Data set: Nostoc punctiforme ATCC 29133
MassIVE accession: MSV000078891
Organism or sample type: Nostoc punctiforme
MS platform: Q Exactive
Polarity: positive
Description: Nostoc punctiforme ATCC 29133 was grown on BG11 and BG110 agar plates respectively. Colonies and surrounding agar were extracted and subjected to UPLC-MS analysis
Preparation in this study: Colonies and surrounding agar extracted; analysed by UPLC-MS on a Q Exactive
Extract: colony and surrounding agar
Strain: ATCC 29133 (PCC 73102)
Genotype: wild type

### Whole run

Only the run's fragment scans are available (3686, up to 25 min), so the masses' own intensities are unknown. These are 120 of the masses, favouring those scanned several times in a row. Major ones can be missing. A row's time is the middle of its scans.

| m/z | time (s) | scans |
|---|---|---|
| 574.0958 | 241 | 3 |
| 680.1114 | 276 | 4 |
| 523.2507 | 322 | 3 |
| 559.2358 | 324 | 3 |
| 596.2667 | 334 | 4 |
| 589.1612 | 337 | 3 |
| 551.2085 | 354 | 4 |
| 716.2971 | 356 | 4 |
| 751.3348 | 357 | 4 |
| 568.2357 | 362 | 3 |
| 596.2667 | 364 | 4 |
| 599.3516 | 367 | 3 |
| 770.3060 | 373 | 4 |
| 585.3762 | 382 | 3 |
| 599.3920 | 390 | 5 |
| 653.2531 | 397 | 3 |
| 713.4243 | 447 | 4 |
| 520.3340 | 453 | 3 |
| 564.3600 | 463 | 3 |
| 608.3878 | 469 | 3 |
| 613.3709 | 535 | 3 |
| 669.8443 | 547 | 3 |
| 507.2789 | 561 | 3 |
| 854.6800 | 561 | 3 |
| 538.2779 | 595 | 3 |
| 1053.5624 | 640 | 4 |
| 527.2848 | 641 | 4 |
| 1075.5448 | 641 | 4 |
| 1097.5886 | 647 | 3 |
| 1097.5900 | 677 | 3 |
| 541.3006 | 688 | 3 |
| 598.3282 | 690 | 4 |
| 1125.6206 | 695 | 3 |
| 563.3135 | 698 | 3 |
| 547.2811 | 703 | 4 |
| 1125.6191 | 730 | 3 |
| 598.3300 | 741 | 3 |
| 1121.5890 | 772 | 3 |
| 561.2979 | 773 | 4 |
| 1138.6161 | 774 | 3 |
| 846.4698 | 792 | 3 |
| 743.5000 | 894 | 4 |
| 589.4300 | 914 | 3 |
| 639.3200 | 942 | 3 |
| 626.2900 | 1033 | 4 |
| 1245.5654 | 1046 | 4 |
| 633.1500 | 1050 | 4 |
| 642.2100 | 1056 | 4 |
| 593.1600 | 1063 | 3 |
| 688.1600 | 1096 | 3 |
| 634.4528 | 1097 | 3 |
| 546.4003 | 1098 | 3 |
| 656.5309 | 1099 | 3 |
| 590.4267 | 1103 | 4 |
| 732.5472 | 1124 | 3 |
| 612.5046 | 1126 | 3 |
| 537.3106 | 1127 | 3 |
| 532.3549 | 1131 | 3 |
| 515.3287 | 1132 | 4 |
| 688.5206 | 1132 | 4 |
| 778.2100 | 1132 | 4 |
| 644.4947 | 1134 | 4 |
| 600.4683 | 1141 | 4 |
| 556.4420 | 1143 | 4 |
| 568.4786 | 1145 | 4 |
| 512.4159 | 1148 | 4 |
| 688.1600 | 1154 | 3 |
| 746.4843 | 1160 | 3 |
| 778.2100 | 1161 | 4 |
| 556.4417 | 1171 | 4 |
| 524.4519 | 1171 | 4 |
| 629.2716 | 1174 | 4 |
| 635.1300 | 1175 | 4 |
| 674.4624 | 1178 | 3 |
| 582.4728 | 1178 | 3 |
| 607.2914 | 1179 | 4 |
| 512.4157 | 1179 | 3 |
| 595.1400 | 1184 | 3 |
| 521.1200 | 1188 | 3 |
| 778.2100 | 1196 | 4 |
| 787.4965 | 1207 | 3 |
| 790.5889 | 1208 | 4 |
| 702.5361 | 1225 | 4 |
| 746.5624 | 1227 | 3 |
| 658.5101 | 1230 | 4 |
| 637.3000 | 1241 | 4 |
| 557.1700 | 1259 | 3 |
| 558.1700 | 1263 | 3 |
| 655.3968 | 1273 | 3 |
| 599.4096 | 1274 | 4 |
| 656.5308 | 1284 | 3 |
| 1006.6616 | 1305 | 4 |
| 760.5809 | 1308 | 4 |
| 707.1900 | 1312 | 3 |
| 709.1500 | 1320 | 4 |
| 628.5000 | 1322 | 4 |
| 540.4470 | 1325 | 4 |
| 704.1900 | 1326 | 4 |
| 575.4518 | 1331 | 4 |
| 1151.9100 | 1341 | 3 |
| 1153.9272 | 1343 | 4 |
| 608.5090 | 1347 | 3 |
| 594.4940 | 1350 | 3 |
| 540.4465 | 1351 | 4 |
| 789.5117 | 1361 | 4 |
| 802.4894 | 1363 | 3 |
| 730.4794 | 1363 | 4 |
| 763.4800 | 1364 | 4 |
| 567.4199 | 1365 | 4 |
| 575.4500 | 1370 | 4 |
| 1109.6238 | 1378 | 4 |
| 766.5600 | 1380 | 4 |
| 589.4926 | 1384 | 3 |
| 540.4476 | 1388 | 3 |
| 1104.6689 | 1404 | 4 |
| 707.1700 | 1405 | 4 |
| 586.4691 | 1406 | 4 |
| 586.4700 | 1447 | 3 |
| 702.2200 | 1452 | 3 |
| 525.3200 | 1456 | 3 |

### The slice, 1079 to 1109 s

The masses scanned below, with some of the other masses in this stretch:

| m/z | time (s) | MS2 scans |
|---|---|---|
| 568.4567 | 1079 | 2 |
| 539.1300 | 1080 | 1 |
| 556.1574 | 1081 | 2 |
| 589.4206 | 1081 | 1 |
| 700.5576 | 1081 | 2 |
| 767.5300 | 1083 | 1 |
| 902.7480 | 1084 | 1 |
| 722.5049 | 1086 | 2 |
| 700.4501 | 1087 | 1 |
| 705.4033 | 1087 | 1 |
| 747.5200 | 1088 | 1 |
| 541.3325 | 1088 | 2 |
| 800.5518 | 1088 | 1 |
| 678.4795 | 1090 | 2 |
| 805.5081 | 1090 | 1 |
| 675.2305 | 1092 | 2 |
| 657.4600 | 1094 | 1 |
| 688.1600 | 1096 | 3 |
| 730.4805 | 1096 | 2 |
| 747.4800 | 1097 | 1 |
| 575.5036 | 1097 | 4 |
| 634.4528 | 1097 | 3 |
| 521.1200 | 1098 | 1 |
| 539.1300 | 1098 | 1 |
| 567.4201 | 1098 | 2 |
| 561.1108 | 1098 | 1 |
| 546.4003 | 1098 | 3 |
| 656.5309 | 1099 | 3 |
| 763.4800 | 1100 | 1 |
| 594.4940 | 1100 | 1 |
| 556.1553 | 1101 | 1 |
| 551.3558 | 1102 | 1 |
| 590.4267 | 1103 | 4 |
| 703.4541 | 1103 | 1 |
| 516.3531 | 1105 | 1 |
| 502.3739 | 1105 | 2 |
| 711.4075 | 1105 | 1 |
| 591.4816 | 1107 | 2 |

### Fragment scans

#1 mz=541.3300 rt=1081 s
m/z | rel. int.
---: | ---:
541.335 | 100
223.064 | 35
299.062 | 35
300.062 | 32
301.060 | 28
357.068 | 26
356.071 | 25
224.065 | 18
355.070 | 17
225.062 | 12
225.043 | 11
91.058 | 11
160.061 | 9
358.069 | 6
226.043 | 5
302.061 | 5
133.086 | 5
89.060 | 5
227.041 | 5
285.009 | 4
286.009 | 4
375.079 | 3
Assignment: Small ions: 89.060 C4H9O2+.

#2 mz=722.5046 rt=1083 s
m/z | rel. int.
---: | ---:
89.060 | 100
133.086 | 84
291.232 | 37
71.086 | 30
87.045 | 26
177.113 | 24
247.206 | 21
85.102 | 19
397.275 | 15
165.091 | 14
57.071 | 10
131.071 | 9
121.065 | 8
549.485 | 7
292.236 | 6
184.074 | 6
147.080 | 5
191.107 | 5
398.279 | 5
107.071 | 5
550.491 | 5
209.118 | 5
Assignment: Tentatively CCCCCCCCCc1ccc(OCCOCCOCCOCCOCCOCCOCCOCCOCCOCCOCCO)cc1 or a related isomer (C37H68O12, [M+NH4]+). Confidence 0.52. Class: Phenol ethers.
Assigned peaks: 57.071: C4H9+; 71.086: C5H11+; 85.102: C6H13+; 87.045: C4H7O2+; 89.060: C4H9O2+; 107.071: C4H11O3+; 121.065: C8H9O+; 131.071: C6H11O3+; 133.086: C6H13O3+; 165.091: C10H13O2+; 177.113: C8H17O4+; 209.118: C12H17O3+; 247.206: C17H27O+; 291.232: C19H31O2+; 397.275: C26H37O3+
Structure candidates for C37H68O12 [M+NH4]+, most likely first: CCCCCCCCCc1ccc(OCCOCCOCCOCCOCCOCCOCCOCCOCCOCCOCCO)cc1, p=37%; CCCCCCC(C)(C)c1ccc(OCCOCCOCCOCCOCCOCCOCCOCCOCCOCCOCCO)cc1, p=11%; CCC(C)CCC(CC)c1ccc(OCCOCCOCCOCCOCCOCCOCCOCCOCCOCCOCCO)cc1, p=6%; not listed, p=46%

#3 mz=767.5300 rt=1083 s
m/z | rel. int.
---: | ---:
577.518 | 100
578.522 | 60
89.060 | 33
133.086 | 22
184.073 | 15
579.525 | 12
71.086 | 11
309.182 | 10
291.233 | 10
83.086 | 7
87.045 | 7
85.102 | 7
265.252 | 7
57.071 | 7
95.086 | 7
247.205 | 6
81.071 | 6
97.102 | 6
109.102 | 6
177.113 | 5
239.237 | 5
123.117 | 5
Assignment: Small ions: 109.102 C8H13+, 97.102 C7H13+, 95.086 C7H11+, 89.060 C4H9O2+, 87.045 C4H7O2+, 85.102 C6H13+, 83.086 C6H11+, 81.071 C6H9+, 71.086 C5H11+, 57.071 C4H9+. Often a marker: 89.060 (polyethylene glycol unit); isomers are possible.

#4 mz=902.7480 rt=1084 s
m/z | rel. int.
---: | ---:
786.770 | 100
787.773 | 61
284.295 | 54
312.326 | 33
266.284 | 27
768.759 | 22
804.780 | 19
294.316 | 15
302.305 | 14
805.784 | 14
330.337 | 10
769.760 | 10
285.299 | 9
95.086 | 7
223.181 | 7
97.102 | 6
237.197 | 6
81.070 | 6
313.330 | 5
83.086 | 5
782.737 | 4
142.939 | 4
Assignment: Small ions: 97.102 C7H13+, 95.086 C7H11+, 81.070 C6H9+.

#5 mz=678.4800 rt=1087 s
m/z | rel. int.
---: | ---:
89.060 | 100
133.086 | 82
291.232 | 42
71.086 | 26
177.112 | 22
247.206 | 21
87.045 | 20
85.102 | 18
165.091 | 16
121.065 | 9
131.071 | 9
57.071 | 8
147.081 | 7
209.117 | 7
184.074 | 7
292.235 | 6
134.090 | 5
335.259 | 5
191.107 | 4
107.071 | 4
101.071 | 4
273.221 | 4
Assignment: Tentatively CCCCCCCCCc1ccc(OCCOCCOCCOCCOCCOCCOCCOCCOCCOCCO)cc1 or a related isomer (C35H64O11, [M+NH4]+). Confidence 0.52.
Assigned peaks: 57.071: C4H9+; 71.086: C5H11+; 85.102: C6H13+; 87.045: C4H7O2+; 89.060: C4H9O2+; 107.071: C4H11O3+; 121.065: C8H9O+; 131.071: C6H11O3+; 133.086: C6H13O3+; 147.081: C10H11O+; 165.091: C10H13O2+; 177.112: C8H17O4+; 191.107: C12H15O2+; 209.117: C12H17O3+; 247.206: C17H27O+; 291.232: C19H31O2+; 335.259: C21H35O3+
Structure candidates for C35H64O11 [M+NH4]+, most likely first: CCCCCCCCCc1ccc(OCCOCCOCCOCCOCCOCCOCCOCCOCCOCCO)cc1, p=17%; CCCCCCC(C)(C)c1ccc(OCCOCCOCCOCCOCCOCCOCCOCCOCCOCCO)cc1, p=14%; CC(C)CC(C)CC(C)c1ccc(OCCOCCOCCOCCOCCOCCOCCOCCOCCOCCO)cc1, p=6%; not listed, p=63%

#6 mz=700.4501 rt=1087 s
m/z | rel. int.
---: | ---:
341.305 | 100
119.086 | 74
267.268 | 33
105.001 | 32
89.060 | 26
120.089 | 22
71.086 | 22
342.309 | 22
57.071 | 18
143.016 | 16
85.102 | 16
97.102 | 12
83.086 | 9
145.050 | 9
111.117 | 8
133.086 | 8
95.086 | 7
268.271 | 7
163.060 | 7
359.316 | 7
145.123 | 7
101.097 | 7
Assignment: Tentative composition C33H66NO14+.
Assigned peaks: 57.071: C4H9+; 71.086: C5H11+; 83.086: C6H11+; 85.102: C6H13+; 89.060: C4H9O2+; 95.086: C7H11+; 97.102: C7H13+; 101.097: C6H13O+; 111.117: C8H15+; 119.086: C9H11+; 133.086: C6H13O3+; 145.050: C6H9O4+; 145.123: C8H17O2+; 163.060: C6H11O5+; 267.268: C18H35O+; 341.305: C21H41O3+; 359.316: C21H43O4+

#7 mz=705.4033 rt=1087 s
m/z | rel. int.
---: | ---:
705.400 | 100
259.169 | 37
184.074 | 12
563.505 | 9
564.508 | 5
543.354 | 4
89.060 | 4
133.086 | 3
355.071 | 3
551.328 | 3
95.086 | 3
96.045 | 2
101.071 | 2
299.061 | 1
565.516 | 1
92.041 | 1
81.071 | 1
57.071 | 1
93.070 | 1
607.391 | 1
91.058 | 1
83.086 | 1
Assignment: Losses from the precursor: C6H10O5 to 543.354. Small ions: 101.071 C4H9N2O+, 96.045 C5H6NO+, 95.086 C7H11+, 89.060 C4H9O2+.

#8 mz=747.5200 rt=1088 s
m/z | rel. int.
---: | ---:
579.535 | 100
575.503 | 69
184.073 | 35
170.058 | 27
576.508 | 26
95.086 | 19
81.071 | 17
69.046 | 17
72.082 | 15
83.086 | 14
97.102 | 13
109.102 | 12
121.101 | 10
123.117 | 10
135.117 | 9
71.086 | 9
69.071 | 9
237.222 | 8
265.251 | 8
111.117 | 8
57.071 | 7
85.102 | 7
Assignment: Small ions: 135.117 C10H15+, 123.117 C9H15+, 121.101 C9H13+, 111.117 C8H15+, 109.102 C8H13+, 97.102 C7H13+, 95.086 C7H11+, 85.102 C6H13+, 83.086 C6H11+, 81.071 C6H9+, 72.082 C4H10N+, 71.086 C5H11+, 69.071 C5H9+, 69.046 C3H5N2+, 57.071 C4H9+.

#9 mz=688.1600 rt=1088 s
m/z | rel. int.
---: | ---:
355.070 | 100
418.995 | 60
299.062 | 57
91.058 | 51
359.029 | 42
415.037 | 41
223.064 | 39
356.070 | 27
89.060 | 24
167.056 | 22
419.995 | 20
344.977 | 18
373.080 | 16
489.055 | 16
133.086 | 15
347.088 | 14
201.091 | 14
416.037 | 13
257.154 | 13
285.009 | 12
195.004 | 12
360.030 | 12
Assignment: Likely siloxane background ion. Confidence 0.95.

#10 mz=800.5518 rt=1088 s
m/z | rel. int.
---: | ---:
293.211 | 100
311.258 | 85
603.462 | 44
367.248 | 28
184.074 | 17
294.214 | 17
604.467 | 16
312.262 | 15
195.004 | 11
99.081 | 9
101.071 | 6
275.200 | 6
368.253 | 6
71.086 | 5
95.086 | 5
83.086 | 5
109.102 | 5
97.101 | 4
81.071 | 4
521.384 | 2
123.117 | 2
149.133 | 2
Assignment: Small ions: 101.071 C4H9N2O+, 99.081 C6H11O+, 71.086 C5H11+.

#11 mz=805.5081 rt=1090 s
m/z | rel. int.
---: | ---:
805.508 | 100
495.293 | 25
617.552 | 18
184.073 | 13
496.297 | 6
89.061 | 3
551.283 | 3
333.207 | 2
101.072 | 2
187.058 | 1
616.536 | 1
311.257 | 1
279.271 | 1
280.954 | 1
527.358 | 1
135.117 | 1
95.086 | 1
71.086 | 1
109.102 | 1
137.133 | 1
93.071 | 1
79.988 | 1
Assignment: Small ions: 101.072 C4H9N2O+, 89.061 C4H9O2+.

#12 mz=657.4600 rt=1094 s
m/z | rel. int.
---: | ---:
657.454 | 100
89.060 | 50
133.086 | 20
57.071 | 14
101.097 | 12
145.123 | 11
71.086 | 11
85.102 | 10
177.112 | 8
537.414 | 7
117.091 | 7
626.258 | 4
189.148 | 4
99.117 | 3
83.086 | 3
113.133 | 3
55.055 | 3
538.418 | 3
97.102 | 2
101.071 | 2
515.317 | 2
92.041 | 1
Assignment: Small ions: 113.133 C8H17+, 101.097 C6H13O+, 99.117 C7H15+, 89.060 C4H9O2+, 85.102 C6H13+, 83.086 C6H11+, 71.086 C5H11+, 57.071 C4H9+, 55.055 C4H7+. Often a marker: 89.060 (polyethylene glycol unit); isomers are possible. Formula candidates: C35H66N2O7P+ 0.15.

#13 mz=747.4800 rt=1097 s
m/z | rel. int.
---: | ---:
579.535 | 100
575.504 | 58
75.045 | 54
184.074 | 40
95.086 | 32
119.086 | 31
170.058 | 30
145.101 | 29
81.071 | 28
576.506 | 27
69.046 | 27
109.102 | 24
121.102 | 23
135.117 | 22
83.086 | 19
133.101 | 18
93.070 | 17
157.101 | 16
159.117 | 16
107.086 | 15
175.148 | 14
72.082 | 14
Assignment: Small ions: 159.117 C12H15+, 157.101 C12H13+, 145.101 C11H13+, 135.117 C10H15+, 133.101 C10H13+, 121.102 C9H13+, 119.086 C9H11+, 109.102 C8H13+, 107.086 C8H11+, 95.086 C7H11+, 93.070 C7H9+, 83.086 C6H11+, 81.071 C6H9+, 75.045 C3H7O2+, 72.082 C4H10N+, 69.046 C3H5N2+.

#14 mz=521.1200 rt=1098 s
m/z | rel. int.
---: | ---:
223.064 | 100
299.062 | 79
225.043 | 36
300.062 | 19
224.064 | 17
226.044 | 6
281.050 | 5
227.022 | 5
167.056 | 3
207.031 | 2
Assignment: Likely siloxane background ion. Confidence 0.95.

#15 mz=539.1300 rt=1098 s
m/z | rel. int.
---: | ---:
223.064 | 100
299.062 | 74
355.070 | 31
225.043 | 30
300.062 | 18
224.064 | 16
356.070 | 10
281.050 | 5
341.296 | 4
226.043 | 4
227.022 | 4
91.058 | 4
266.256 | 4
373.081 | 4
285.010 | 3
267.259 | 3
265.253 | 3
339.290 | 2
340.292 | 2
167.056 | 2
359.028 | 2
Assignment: Likely siloxane background ion. Confidence 0.95.

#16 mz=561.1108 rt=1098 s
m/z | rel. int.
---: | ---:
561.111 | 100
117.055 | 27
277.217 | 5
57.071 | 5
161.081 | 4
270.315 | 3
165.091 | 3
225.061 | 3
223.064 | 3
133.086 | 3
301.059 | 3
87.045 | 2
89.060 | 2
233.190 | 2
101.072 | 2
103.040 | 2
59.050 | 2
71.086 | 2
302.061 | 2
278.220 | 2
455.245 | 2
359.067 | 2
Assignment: Small ions: 117.055 C5H9O3+, 103.040 C4H7O3+, 101.072 C4H9N2O+, 89.060 C4H9O2+, 87.045 C4H7O2+, 71.086 C5H11+, 59.050 C3H7O+, 57.071 C4H9+.

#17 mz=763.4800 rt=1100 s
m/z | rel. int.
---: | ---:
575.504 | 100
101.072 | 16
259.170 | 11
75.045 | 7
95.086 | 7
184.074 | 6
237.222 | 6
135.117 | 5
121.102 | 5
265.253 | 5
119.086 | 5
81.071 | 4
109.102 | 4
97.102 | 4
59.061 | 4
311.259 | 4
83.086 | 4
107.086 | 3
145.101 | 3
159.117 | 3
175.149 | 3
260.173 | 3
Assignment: Small ions: 135.117 C10H15+, 121.102 C9H13+, 101.072 C4H9N2O+, 95.086 C7H11+, 75.045 C3H7O2+.

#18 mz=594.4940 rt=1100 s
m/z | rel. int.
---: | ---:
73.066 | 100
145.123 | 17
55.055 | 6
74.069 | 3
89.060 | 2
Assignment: Tentative composition C32H68NO8+. Confidence 0.52.
Assigned peaks: 55.055: C4H7+; 73.066: C4H9O+; 145.123: C8H17O2+
Structure candidates for C32H64O8 [M+NH4]+, most likely first: 1,6,11,16,21,26,31,36-octaoxacyclotetracontane, C1CCOCCCCOCCCCOCCCCOCCCCOCCCCOCCCCOCCCCOC1, p=32%; not listed, p=68%

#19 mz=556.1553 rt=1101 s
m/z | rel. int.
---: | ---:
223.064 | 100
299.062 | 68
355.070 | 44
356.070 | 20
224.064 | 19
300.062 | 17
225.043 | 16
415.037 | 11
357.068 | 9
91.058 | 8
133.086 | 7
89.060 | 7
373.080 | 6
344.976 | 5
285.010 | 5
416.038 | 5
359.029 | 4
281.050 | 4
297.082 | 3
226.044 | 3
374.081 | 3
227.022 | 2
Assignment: Likely siloxane background ion. Confidence 0.95.

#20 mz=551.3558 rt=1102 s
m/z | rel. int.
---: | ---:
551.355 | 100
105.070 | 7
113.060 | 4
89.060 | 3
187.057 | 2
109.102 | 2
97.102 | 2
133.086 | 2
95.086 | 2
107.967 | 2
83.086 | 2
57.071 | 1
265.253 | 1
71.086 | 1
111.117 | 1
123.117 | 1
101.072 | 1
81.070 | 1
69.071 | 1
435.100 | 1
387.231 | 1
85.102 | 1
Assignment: Tentatively CCCCCCCCCc1ccc(OCCOCCOCCOCCOCCOCCOCCO)cc1 or a related isomer (C29H52O8, [M+Na]+). Another ion of the same compound would help confirm this. Confidence 0.51.
Assigned peaks: 57.071: C4H9+; 69.071: C5H9+; 71.086: C5H11+; 81.070: C6H9+; 83.086: C6H11+; 85.102: C6H13+; 95.086: C7H11+; 97.102: C7H13+; 105.070: C8H9+; 109.102: C8H13+; 111.117: C8H15+; 113.060: C6H9O2+; 123.117: C9H15+; 265.253: C18H33O+; 551.355: C29H52NaO8+ (precursor)

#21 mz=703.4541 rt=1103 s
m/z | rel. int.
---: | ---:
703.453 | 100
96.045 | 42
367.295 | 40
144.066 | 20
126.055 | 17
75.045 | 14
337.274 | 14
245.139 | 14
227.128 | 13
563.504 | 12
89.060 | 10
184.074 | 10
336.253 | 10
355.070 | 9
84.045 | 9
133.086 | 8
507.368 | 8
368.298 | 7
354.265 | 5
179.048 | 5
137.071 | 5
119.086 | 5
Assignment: Small ions: 144.066 C6H10NO3+, 119.086 C9H11+, 96.045 C5H6NO+, 89.060 C4H9O2+, 84.045 C4H6NO+, 75.045 C3H7O2+. Often a marker: 89.060 (polyethylene glycol unit), 84.045 (glutamate or glutamine fragment); isomers are possible.

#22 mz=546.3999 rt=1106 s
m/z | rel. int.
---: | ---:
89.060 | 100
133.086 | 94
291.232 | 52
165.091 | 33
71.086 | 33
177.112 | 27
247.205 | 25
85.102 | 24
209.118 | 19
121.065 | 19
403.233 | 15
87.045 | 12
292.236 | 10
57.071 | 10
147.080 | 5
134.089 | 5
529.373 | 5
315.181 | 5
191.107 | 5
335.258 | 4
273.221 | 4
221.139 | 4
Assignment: Comes out with scan 20, and together they fit one molecule, C29H52O8, as [M+Na]+ there and [M+NH4]+ here. Tentatively CCCCCCCCCc1ccc(OCCOCCOCCOCCOCCOCCOCCO)cc1 or a related isomer (C29H52O8, [M+NH4]+). Confidence 0.52. Class: Benzene and substituted derivatives.
Assigned peaks: 57.071: C4H9+; 71.086: C5H11+; 85.102: C6H13+; 87.045: C4H7O2+; 121.065: C8H9O+; 147.080: C10H11O+; 165.091: C10H13O2+; 191.107: C12H15O2+; 209.118: C12H17O3+; 291.232: C19H31O2+; 315.181: C16H27O6+; 403.233: C20H35O8+
Structure candidates for C29H52O8 [M+NH4]+, most likely first: CCCCCCCCCc1ccc(OCCOCCOCCOCCOCCOCCOCCO)cc1, p=22%; CCCCCCC(C)(C)c1ccc(OCCOCCOCCOCCOCCOCCOCCO)cc1, p=18%; not listed, p=60%

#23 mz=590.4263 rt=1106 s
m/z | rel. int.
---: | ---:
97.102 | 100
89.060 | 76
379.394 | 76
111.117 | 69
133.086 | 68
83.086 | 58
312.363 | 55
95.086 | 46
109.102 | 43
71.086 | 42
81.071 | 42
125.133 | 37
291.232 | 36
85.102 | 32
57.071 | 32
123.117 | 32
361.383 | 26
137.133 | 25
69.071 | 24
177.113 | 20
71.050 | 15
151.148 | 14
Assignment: Tentative composition C31H60NO9+. Confidence 0.57.
Assigned peaks: 57.071: C4H9+; 69.071: C5H9+; 71.050: C4H7O+; 71.086: C5H11+; 81.071: C6H9+; 83.086: C6H11+; 85.102: C6H13+; 95.086: C7H11+; 97.102: C7H13+; 109.102: C8H13+; 111.117: C8H15+; 123.117: C9H15+; 125.133: C9H17+; 137.133: C10H17+; 151.148: C11H19+; 291.232: C19H31O2+; 312.363: C21H46N+; 361.383: C26H49+; 379.394: C26H51O+

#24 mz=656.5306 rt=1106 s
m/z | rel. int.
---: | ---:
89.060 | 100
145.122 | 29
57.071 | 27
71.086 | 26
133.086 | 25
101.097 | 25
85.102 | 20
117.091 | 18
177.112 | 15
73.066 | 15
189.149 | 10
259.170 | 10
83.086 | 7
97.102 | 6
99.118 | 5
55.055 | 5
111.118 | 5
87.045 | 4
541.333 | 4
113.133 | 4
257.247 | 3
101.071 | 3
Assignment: Tentatively CCCCCCCCCCCCCCCCOCCOCCOCCOCCOCCOCCOCCOCCOCCO or a related isomer (C34H70O10, [M+NH4]+). Confidence 0.69. Class: Organooxygen compounds.
Assigned peaks: 55.055: C4H7+; 57.071: C4H9+; 71.086: C5H11+; 73.066: C4H9O+; 83.086: C6H11+; 85.102: C6H13+; 87.045: C4H7O2+; 97.102: C7H13+; 99.118: C7H15+; 101.097: C6H13O+; 111.118: C8H15+; 117.091: C6H13O2+; 145.122: C8H17O2+; 189.149: C10H21O3+; 259.170: C17H23O2+

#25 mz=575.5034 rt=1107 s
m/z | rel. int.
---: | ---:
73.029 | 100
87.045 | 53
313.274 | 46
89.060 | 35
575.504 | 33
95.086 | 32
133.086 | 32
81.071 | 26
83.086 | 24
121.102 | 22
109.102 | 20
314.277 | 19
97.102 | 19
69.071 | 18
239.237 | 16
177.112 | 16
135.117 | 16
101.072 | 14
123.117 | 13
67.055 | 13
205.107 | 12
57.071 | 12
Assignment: Tentative composition C37H67O4+.
Assigned peaks: 57.071: C4H9+; 67.055: C5H7+; 69.071: C5H9+; 73.029: C3H5O2+; 81.071: C6H9+; 83.086: C6H11+; 87.045: C4H7O2+; 95.086: C7H11+; 97.102: C7H13+; 109.102: C8H13+; 121.102: C9H13+; 123.117: C9H15+; 135.117: C10H15+; 313.274: C19H37O3+; 575.504: C37H67O4+ (precursor)

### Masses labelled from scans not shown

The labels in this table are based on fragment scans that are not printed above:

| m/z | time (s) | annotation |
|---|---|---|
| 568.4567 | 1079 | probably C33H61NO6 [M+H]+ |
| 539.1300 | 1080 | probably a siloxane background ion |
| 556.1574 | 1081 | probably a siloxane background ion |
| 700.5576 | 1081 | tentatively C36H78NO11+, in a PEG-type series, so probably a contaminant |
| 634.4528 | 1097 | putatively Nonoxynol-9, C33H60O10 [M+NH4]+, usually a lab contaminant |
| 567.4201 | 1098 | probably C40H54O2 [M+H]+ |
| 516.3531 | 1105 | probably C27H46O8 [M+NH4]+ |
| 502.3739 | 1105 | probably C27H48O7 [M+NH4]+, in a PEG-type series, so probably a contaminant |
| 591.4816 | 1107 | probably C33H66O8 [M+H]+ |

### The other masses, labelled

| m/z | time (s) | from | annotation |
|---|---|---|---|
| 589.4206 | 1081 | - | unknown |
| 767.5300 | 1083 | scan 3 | unknown |
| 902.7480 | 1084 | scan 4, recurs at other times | unknown (perhaps background, or a peak's tail) |
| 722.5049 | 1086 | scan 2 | tentatively CCCCCCCCCc1ccc(OCCOCCOCCOCCOCCOCCOCCOCCOCCOCCOCCO)cc1 or an isomer, C37H68O12 [M+NH4]+, usually a lab contaminant |
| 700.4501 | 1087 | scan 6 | tentatively C33H66NO14+ |
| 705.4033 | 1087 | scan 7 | unknown |
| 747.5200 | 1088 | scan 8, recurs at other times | unknown (perhaps background, or a peak's tail) |
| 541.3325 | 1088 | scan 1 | unknown |
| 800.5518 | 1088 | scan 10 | unknown |
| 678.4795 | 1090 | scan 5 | tentatively CCCCCCCCCc1ccc(OCCOCCOCCOCCOCCOCCOCCOCCOCCOCCO)cc1 or an isomer, C35H64O11 [M+NH4]+, usually a lab contaminant |
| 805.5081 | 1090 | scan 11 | unknown |
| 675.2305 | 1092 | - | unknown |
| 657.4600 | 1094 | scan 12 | unknown |
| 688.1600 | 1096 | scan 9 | probably a siloxane background ion |
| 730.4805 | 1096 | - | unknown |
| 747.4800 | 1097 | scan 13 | unknown |
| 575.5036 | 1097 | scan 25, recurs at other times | tentatively C37H67O4+ (perhaps background, or a peak's tail) |
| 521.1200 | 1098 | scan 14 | probably a siloxane background ion |
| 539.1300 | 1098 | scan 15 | probably a siloxane background ion |
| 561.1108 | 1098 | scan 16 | unknown |
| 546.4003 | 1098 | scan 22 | tentatively CCCCCCCCCc1ccc(OCCOCCOCCOCCOCCOCCOCCO)cc1 or an isomer, C29H52O8 [M+NH4]+, usually a lab contaminant |
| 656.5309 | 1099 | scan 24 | tentatively CCCCCCCCCCCCCCCCOCCOCCOCCOCCOCCOCCOCCOCCOCCO or an isomer, C34H70O10 [M+NH4]+, usually a lab contaminant |
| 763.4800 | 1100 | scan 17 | unknown |
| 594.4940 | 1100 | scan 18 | tentatively C32H68NO8+ |
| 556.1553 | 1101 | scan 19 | probably a siloxane background ion |
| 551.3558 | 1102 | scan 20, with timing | probably [M+Na]+ of the molecule that gives 546.4003 (tentatively CCCCCCCCCc1ccc(OCCOCCOCCOCCOCCOCCOCCO)cc1 or an isomer), usually a lab contaminant |
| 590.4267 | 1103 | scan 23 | tentatively C31H60NO9+, in a PEG-type series, so probably a contaminant |
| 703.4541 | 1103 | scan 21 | unknown |
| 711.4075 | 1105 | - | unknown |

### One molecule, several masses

- At 1098 s, 2 masses probably come from one molecule, tentatively CCCCCCCCCc1ccc(OCCOCCOCCOCCOCCOCCOCCO)cc1 or an isomer (C29H52O8), usually a lab contaminant: 546.4003 [M+NH4]+ and 551.3558 [M+Na]+.